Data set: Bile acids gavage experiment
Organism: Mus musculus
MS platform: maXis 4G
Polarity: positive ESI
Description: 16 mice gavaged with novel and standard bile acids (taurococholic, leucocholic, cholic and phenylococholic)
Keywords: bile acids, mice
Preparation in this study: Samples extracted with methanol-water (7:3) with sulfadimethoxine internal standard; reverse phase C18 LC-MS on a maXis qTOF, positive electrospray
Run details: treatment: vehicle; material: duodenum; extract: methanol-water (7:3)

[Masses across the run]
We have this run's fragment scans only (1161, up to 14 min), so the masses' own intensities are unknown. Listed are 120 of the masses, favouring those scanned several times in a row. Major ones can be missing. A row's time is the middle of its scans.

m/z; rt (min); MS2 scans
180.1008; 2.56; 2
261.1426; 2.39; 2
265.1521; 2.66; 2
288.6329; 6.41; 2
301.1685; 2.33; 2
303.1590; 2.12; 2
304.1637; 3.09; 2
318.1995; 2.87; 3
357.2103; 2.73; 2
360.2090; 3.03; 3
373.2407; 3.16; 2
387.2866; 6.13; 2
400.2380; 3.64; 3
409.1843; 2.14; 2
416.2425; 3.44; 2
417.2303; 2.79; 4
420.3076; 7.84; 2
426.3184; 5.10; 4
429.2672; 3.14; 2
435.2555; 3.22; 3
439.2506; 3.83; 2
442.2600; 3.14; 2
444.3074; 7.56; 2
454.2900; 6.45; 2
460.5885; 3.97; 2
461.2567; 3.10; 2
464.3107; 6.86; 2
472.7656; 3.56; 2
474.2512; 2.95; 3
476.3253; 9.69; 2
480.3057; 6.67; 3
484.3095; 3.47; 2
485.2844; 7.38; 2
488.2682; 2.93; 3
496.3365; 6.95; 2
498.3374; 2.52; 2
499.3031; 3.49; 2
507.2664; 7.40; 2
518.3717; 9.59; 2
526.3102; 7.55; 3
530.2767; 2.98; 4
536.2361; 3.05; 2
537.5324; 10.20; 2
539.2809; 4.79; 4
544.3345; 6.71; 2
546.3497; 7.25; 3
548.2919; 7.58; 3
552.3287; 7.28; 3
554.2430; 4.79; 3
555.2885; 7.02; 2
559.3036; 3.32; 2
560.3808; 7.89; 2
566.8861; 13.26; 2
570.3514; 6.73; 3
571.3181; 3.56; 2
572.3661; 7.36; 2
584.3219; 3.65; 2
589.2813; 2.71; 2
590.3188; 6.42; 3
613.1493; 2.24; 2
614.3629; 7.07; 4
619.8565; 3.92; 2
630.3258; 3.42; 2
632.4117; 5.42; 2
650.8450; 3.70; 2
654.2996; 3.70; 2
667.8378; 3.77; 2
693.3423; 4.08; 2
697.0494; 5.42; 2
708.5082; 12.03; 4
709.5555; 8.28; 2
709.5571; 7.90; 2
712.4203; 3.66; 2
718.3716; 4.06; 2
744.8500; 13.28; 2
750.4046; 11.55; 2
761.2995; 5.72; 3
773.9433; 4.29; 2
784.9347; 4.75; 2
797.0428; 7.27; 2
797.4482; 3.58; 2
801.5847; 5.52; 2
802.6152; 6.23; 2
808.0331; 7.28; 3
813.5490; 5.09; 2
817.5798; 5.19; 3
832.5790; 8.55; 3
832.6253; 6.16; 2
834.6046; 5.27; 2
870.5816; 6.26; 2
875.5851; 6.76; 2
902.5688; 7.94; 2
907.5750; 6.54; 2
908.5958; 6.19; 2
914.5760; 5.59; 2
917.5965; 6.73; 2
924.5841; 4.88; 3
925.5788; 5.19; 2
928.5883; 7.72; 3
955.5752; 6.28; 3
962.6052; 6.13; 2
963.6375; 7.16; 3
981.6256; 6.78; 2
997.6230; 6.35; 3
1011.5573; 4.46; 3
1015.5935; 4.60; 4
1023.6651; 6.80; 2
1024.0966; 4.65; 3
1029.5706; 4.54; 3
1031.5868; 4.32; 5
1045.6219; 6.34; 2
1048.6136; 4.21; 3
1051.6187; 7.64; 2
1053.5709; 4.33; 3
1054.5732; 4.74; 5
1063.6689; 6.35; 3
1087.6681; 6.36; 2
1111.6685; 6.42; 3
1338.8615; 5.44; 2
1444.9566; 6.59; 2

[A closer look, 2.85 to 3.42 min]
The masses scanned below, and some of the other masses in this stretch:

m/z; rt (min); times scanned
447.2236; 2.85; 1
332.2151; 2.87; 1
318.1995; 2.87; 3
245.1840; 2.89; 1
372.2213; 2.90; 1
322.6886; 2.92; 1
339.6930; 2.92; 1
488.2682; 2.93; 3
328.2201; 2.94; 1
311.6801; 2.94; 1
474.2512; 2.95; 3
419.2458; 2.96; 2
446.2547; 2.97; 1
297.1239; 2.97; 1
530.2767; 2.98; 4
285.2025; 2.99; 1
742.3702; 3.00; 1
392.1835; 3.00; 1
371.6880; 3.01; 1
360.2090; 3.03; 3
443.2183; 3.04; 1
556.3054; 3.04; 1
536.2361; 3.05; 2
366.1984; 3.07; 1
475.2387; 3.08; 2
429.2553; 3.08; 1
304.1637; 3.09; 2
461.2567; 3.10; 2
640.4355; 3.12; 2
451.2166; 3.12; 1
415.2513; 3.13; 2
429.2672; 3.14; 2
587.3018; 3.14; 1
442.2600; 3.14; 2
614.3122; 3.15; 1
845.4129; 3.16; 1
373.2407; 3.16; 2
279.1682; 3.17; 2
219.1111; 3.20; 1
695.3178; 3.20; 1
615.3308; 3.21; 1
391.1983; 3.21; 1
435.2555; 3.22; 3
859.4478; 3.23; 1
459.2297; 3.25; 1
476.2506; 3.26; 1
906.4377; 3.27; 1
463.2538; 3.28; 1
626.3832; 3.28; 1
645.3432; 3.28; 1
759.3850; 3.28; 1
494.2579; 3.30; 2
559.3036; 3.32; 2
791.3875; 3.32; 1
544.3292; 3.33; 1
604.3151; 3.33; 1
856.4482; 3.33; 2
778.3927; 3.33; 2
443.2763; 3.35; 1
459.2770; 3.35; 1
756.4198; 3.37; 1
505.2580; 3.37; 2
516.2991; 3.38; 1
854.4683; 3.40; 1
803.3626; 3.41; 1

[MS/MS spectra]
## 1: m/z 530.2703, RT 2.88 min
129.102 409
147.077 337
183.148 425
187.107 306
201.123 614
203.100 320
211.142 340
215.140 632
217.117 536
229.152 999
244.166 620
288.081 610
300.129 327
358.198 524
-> Low-mass fragments fit 129.102 C6H13N2O+. No formula scored well. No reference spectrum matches.

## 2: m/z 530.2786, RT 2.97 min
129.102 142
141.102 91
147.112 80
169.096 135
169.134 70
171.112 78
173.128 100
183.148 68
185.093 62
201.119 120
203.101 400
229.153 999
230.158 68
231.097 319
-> C23H40N5O9+; most likely C23H39N5O9 as [M+H]+. No structure assigned. Confidence 0.88. Class: Polypeptides. This scan alone may not settle the call.
Annotated peaks:
231.097 = C9H15N2O5+
229.153 = C11H21N2O3+
203.101 = C8H15N2O4+
173.128 = C8H17N2O2+
171.112 = C8H15N2O2+
169.134 = C9H17N2O+
169.096 = C8H13N2O2+
147.112 = C6H15N2O2+
141.102 = C7H13N2O+
129.102 = C6H13N2O+

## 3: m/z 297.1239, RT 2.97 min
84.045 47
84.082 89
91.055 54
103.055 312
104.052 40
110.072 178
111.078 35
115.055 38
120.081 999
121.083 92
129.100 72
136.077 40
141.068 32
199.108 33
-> Tentatively H-Phe-Met-OH, CSCCC(NC(=O)C(N)Cc1ccccc1)C(=O)O or a related isomer (C14H20N2O3S, [M+H]+). Confidence 0.66. Class: Carboxylic acids and derivatives.
Annotated peaks:
120.081 = C8H10N+ (C6H11NO3S lost)
104.052 = C4H10NS+ (C10H11NO3 lost)
91.055 = C7H7+
84.082 = C5H10N+
84.045 = C4H6NO+

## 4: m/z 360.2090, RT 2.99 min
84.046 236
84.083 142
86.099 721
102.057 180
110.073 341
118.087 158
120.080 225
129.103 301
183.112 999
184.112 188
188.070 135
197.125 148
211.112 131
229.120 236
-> C16H30N3O6+; most likely C16H29N3O6 as [M+H]+. No structure assigned. This scan alone may not settle the call. Confidence 0.90.
Annotated peaks:
211.112 = C15H15O+
188.070 = C11H10NO2+
183.112 = C9H15N2O2+ (C7H15NO4 lost)
120.080 = C8H10N+
118.087 = C5H12NO2+
Structure candidates for C16H29N3O6 [M+H]+, most likely first:
Glu-Val-Leu, CC(C)CC(NC(=O)C(NC(=O)C(N)CCC(=O)O)C(C)C)C(=O)O: 0.10
Glu-Leu-Val, CC(C)CC(NC(=O)C(N)CCC(=O)O)C(=O)NC(C(=O)O)C(C)C: 0.08
Glu-Val-Ile, CCC(C)C(NC(=O)C(NC(=O)C(N)CCC(=O)O)C(C)C)C(=O)O: 0.04
Glu-Ile-Val, CCC(C)C(NC(=O)C(N)CCC(=O)O)C(=O)NC(C(=O)O)C(C)C: 0.03
not listed: 0.75

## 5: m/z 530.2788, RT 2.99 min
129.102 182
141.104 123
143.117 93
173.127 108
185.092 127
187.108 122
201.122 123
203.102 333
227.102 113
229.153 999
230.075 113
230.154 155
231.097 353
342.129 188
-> C23H40N5O9+; most likely C23H39N5O9 as [M+H]+. No structure assigned. Confidence 0.87. Class: Polypeptides. This scan alone may not settle the call.
Annotated peaks:
342.129 = C14H20N3O7+ (C9H20N2O2 lost)
231.097 = C9H15N2O5+
227.102 = C10H15N2O4+
203.102 = C8H15N2O4+
187.108 = C8H15N2O3+
185.092 = C8H13N2O3+
143.117 = C7H15N2O+
129.102 = C6H13N2O+

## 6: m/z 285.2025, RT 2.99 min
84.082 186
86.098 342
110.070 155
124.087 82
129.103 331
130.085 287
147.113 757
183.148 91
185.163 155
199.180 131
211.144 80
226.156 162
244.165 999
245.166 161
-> Low-mass fragments fit 110.070 C5H8N3+. No formula scored well. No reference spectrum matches.

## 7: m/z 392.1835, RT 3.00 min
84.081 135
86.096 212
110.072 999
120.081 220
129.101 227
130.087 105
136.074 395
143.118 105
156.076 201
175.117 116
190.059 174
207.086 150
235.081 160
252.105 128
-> Low-mass fragments fit 156.076 C6H10N3O2+, 143.118 C7H15N2O+, 130.087 C6H12NO2+, 120.081 C8H10N+, 86.096 C5H12N+, 84.081 C5H10N+. No formula scored well. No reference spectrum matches.

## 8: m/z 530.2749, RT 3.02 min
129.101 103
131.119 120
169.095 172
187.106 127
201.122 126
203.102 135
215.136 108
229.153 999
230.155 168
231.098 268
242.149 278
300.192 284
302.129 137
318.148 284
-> Ion formula probably C23H40N5O9+. This scan alone may not settle the call. Confidence 0.63.
Annotated peaks:
302.129 = C7H20N5O8+
242.149 = C11H20N3O3+
231.098 = C9H15N2O5+
203.102 = C8H15N2O4+
201.122 = C9H17N2O3+
187.106 = C8H15N2O3+
169.095 = C6H11N5O+•

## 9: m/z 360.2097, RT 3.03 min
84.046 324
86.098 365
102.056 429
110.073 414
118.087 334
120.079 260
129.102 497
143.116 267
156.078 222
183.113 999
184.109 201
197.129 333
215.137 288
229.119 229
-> Ion formula probably C16H30N3O6+. Confidence 0.57.
Annotated peaks:
229.119 = C10H17N2O4+ (C6H13NO2 lost)
197.129 = C10H17N2O2+ (C6H13NO4 lost)
183.113 = C9H15N2O2+ (C7H15NO4 lost)
129.102 = C6H13N2O+
118.087 = C5H12NO2+
Structure candidates for C16H29N3O6 [M+H]+, most likely first:
Ile-Glu-Val, CCC(C)C(N)C(=O)NC(CCC(=O)O)C(=O)NC(C(=O)O)C(C)C: 0.15
Leu-Glu-Val, CC(C)CC(N)C(=O)NC(CCC(=O)O)C(=O)NC(C(=O)O)C(C)C: 0.10
Glu-Ile-Val, CCC(C)C(NC(=O)C(N)CCC(=O)O)C(=O)NC(C(=O)O)C(C)C: 0.05
Glu-Val-Leu, CC(C)CC(NC(=O)C(NC(=O)C(N)CCC(=O)O)C(C)C)C(=O)O: 0.04
not listed: 0.66

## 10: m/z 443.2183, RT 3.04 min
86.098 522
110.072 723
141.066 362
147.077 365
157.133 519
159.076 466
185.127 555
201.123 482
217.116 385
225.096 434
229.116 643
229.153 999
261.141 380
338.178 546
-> No formula scored well. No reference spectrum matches.

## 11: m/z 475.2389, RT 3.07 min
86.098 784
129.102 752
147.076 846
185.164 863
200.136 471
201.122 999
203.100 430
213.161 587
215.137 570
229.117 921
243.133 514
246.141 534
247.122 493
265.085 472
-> No formula scored well. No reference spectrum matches.

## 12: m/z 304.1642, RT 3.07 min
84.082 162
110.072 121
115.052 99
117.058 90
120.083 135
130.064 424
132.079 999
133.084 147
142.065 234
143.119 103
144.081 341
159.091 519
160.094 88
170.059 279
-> The ion is C16H22N3O3+. Confidence 0.91. Class: Carboxylic acids and derivatives.
Annotated peaks:
170.059 = C11H8NO+ (C5H14N2O2 lost)
159.091 = C10H11N2+ (C6H11NO3 lost)
144.081 = C10H10N+ (C6H12N2O3 lost)
142.065 = C10H8N+ (C6H14N2O3 lost)
130.064 = C9H8N+ (C7H14N2O3 lost)
110.072 = C5H8N3+ (C11H14O3 lost)

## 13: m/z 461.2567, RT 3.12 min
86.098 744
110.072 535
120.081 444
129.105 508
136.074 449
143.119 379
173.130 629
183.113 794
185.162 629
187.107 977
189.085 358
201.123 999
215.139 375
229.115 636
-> Ion formula probably C20H37N4O8+. This scan alone may not settle the call. Confidence 0.82.
Annotated peaks:
215.139 = C10H19N2O3+
201.123 = C9H17N2O3+
189.085 = C7H13N2O4+
187.107 = C8H15N2O3+
183.113 = C9H15N2O2+
136.074 = C6H8N4+•
120.081 = C8H10N+
110.072 = C5H8N3+

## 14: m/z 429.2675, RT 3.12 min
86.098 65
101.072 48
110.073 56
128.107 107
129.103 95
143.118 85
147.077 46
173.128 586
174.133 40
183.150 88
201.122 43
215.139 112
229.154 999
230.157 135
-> C20H37N4O6+; most likely C20H36N4O6 as [M+H]+. No structure assigned. Confidence 0.98.
Annotated peaks:
229.154 = C11H21N2O3+
215.139 = C10H19N2O3+
201.122 = C9H17N2O3+
183.150 = C10H19N2O+
173.128 = C8H17N2O2+
143.118 = C7H15N2O+
129.103 = C6H13N2O+
128.107 = C7H14NO+
Structure candidates for C20H36N4O6 [M+H]+, most likely first:
CCC(C)C(NC(=O)C1CCCN1C(=O)C(NC(=O)C(N)C(C)O)C(C)C)C(=O)O (in silico): 0.07
CC(C)CC(NC(=O)C1CCCN1C(=O)C(NC(=O)C(N)C(C)O)C(C)C)C(=O)O (in silico): 0.06
not listed: 0.87

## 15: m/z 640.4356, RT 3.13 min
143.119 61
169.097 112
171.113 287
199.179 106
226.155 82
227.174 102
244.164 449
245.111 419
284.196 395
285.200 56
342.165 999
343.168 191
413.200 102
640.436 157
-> Ion formula probably C31H58N7O7+. Confidence 0.69.
Annotated peaks:
640.436 = C31H58N7O7+ (precursor)
284.196 = C14H26N3O3+
245.111 = C8H15N5O4+•
244.164 = C11H22N3O3+
226.155 = C11H20N3O2+
199.179 = C11H23N2O+
171.113 = C8H15N2O2+
169.097 = C8H13N2O2+

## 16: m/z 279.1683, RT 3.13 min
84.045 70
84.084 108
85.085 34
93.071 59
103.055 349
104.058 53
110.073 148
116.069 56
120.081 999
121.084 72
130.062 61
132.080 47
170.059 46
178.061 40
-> Tentatively 2-[[(2S)-2-amino-3-phenylpropanoyl]amino]hexanoic acid, CCCCC(NC(=O)C(N)Cc1ccccc1)C(=O)O or a related isomer (C15H22N2O3, [M+H]+). Confidence 0.52. Class: Carboxylic acids and derivatives.
Annotated peaks:
132.080 = C9H10N+ (C6H13NO3 lost)
120.081 = C8H10N+ (C7H13NO3 lost)
103.055 = C8H7+ (C7H16N2O3 lost)

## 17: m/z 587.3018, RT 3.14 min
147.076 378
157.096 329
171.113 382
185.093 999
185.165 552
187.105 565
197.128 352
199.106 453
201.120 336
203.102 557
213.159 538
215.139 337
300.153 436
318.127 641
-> C25H43N6O10+; most likely C25H42N6O10 as [M+H]+. No structure assigned. Confidence 0.89. Class: Carboxylic acids and derivatives. This scan alone may not settle the call.
Annotated peaks:
215.139 = C10H19N2O3+
213.159 = C11H21N2O2+
203.102 = C8H15N2O4+
199.106 = C7H13N5O2+•
197.128 = C10H17N2O2+
185.165 = C10H21N2O+
185.093 = C11H11N3+•
171.113 = C8H15N2O2+
147.076 = C5H11N2O3+

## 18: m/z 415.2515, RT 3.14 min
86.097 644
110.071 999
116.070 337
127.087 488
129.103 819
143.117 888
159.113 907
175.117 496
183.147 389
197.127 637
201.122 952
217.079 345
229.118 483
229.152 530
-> Low-mass fragments fit 127.087 C6H11N2O+, 116.070 C5H10NO2+. No formula scored well. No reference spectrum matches.

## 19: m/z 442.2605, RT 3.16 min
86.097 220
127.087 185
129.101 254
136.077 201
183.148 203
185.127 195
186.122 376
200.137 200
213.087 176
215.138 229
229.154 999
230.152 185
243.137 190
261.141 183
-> C20H36N5O6+; most likely C20H35N5O6 as [M+H]+. No structure assigned. This scan alone may not settle the call. Confidence 0.86.
Annotated peaks:
243.137 = C16H19O2+
229.154 = C11H21N2O3+
215.138 = C10H19N2O3+
213.087 = C9H13N2O4+
185.127 = C9H17N2O2+
129.101 = C6H13N2O+
127.087 = C6H11N2O+
86.097 = C5H12N+
Structure candidates for C20H35N5O6 [M+H]+, most likely first:
CCC(C)C(NC(=O)C1CCCN1C(=O)C(NC(=O)C(N)CC(N)=O)C(C)C)C(=O)O (in silico): 0.09
CC(C)CC(NC(=O)C1CCCN1C(=O)C(NC(=O)C(N)CC(N)=O)C(C)C)C(=O)O (in silico): 0.06
not listed: 0.85

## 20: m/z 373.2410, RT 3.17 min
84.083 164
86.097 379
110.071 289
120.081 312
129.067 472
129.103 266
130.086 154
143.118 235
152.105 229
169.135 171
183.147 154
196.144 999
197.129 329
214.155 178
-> C17H33N4O5+; most likely C17H32N4O5 as [M+H]+. No structure assigned. Confidence 0.94.
Annotated peaks:
214.155 = C10H20N3O2+ (C7H13NO3 lost)
197.129 = C10H17N2O2+ (C7H16N2O3 lost)
196.144 = C10H18N3O+ (C7H15NO4 lost)
152.105 = C7H12N4+•
143.118 = C7H15N2O+
130.086 = C6H12NO2+
129.103 = C6H13N2O+
120.081 = C8H10N+
110.071 = C5H8N3+
86.097 = C5H12N+

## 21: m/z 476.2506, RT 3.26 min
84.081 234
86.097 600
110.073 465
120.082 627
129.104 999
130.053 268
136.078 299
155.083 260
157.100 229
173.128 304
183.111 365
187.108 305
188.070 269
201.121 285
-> Low-mass fragments fit 86.097 C5H12N+, 84.081 C5H10N+. No formula scored well. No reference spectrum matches.

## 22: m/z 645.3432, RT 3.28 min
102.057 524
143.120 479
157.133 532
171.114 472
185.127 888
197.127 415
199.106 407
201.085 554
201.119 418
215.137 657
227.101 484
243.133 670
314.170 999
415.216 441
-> No formula scored well. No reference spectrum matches.

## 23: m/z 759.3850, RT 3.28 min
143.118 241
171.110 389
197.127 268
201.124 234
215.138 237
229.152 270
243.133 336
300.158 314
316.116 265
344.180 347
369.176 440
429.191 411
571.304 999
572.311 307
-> Low-mass fragments fit 143.118 C7H15N2O+. No formula scored well. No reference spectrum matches.

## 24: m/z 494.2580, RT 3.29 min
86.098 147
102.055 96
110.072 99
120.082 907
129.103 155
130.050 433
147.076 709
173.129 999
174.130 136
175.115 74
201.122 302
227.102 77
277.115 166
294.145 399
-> C23H36N5O7+; most likely C23H35N5O7 as [M+H]+. No structure assigned. Confidence 0.96. Class: Polypeptides.
Annotated peaks:
294.145 = C14H20N3O4+
227.102 = C10H15N2O4+
173.129 = C8H17N2O2+
147.076 = C5H11N2O3+
130.050 = C5H8NO3+
129.103 = C6H13N2O+
110.072 = C5H8N3+
102.055 = C4H8NO2+
Structure candidates for C23H35N5O7 [M+H]+, most likely first:
CCC(C)C(NC(=O)C(N)CO)C(=O)NC(Cc1ccccc1)C(=O)NC(CCC(N)=O)C(=O)O (in silico): 0.08
CC(C)CC(NC(=O)C(N)CO)C(=O)NC(Cc1ccccc1)C(=O)NC(CCC(N)=O)C(=O)O (in silico): 0.05
not listed: 0.87

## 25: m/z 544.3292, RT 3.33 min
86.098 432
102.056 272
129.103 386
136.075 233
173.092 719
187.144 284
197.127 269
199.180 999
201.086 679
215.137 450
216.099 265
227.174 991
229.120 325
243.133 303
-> Ion formula probably C25H46N5O8+. Confidence 0.65.
Annotated peaks:
243.133 = C11H19N2O4+
229.120 = C13H15N3O+•
227.174 = C12H23N2O2+
201.086 = C8H13N2O4+
199.180 = C11H23N2O+
197.127 = C10H17N2O2+
187.144 = C9H19N2O2+
173.092 = C7H13N2O3+
136.075 = C8H10NO+
129.103 = C6H13N2O+

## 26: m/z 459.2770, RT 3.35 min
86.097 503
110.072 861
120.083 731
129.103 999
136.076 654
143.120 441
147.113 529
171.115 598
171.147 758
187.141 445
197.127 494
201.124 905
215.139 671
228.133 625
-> Low-mass fragments fit 136.076 C8H10NO+, 129.103 C6H13N2O+, 86.097 C5H12N+. No formula scored well. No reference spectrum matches.

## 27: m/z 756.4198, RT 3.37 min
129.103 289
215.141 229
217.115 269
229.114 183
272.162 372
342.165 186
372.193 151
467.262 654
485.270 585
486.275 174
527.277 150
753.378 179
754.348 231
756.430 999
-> Low-mass fragments fit 129.103 C6H13N2O+. No formula scored well. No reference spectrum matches.

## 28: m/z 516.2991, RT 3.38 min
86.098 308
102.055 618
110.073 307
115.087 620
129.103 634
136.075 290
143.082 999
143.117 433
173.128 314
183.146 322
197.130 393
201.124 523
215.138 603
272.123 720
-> Low-mass fragments fit 129.103 C6H13N2O+, 115.087 C5H11N2O+, 102.055 C4H8NO2+. No formula scored well. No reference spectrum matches.

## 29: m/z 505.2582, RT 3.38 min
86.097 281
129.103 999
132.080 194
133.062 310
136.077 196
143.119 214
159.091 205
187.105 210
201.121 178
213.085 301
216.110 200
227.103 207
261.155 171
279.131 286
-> Low-mass fragments fit 159.091 C10H11N2+, 132.080 C9H10N+, 129.103 C6H13N2O+. No formula scored well. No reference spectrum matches.

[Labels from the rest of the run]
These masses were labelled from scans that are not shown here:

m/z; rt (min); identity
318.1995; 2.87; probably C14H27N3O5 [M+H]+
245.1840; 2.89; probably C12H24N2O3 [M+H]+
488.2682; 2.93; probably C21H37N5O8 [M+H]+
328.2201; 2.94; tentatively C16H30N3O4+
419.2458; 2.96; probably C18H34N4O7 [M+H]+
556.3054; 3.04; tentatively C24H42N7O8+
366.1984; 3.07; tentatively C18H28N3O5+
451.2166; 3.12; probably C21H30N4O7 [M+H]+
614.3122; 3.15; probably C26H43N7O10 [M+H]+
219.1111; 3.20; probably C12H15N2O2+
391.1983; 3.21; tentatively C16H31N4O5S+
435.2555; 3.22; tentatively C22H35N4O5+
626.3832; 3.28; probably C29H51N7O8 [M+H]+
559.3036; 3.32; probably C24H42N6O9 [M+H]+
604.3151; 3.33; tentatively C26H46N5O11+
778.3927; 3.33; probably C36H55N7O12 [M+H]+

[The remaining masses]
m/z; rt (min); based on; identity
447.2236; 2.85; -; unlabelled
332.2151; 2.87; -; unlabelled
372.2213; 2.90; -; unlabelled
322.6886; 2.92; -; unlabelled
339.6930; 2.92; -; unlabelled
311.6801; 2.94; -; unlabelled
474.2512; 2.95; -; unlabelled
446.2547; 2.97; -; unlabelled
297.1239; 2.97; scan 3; tentatively H-Phe-Met-OH or an isomer, C14H20N2O3S [M+H]+
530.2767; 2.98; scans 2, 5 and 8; probably C23H39N5O9 [M+H]+
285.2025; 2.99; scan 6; unlabelled
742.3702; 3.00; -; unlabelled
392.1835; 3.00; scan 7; unlabelled
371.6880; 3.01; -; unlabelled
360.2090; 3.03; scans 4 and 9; probably C16H29N3O6 [M+H]+
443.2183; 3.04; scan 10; unlabelled
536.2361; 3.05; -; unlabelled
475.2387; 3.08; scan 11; unlabelled
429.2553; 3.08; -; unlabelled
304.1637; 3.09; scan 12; C16H22N3O3+
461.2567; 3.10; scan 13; tentatively C20H37N4O8+
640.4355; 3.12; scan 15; tentatively C31H58N7O7+
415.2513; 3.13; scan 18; unlabelled
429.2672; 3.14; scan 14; probably C20H36N4O6 [M+H]+
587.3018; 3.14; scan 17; probably C25H42N6O10 [M+H]+
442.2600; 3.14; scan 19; probably C20H35N5O6 [M+H]+
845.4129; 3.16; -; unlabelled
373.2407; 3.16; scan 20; probably C17H32N4O5 [M+H]+
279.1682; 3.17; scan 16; tentatively 2-[[(2S)-2-amino-3-phenylpropanoyl]amino]hexanoic acid or an isomer, C15H22N2O3 [M+H]+
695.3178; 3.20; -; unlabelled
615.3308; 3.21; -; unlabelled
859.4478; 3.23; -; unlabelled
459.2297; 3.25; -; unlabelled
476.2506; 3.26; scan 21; unlabelled
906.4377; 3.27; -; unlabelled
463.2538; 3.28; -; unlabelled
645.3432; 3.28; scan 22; unlabelled
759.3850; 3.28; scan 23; unlabelled
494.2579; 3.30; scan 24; probably C23H35N5O7 [M+H]+
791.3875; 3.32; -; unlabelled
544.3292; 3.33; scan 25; tentatively C25H46N5O8+
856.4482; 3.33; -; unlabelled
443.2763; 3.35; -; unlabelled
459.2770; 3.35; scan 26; unlabelled
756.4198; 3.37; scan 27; unlabelled
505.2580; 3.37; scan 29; unlabelled
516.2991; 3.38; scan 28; unlabelled
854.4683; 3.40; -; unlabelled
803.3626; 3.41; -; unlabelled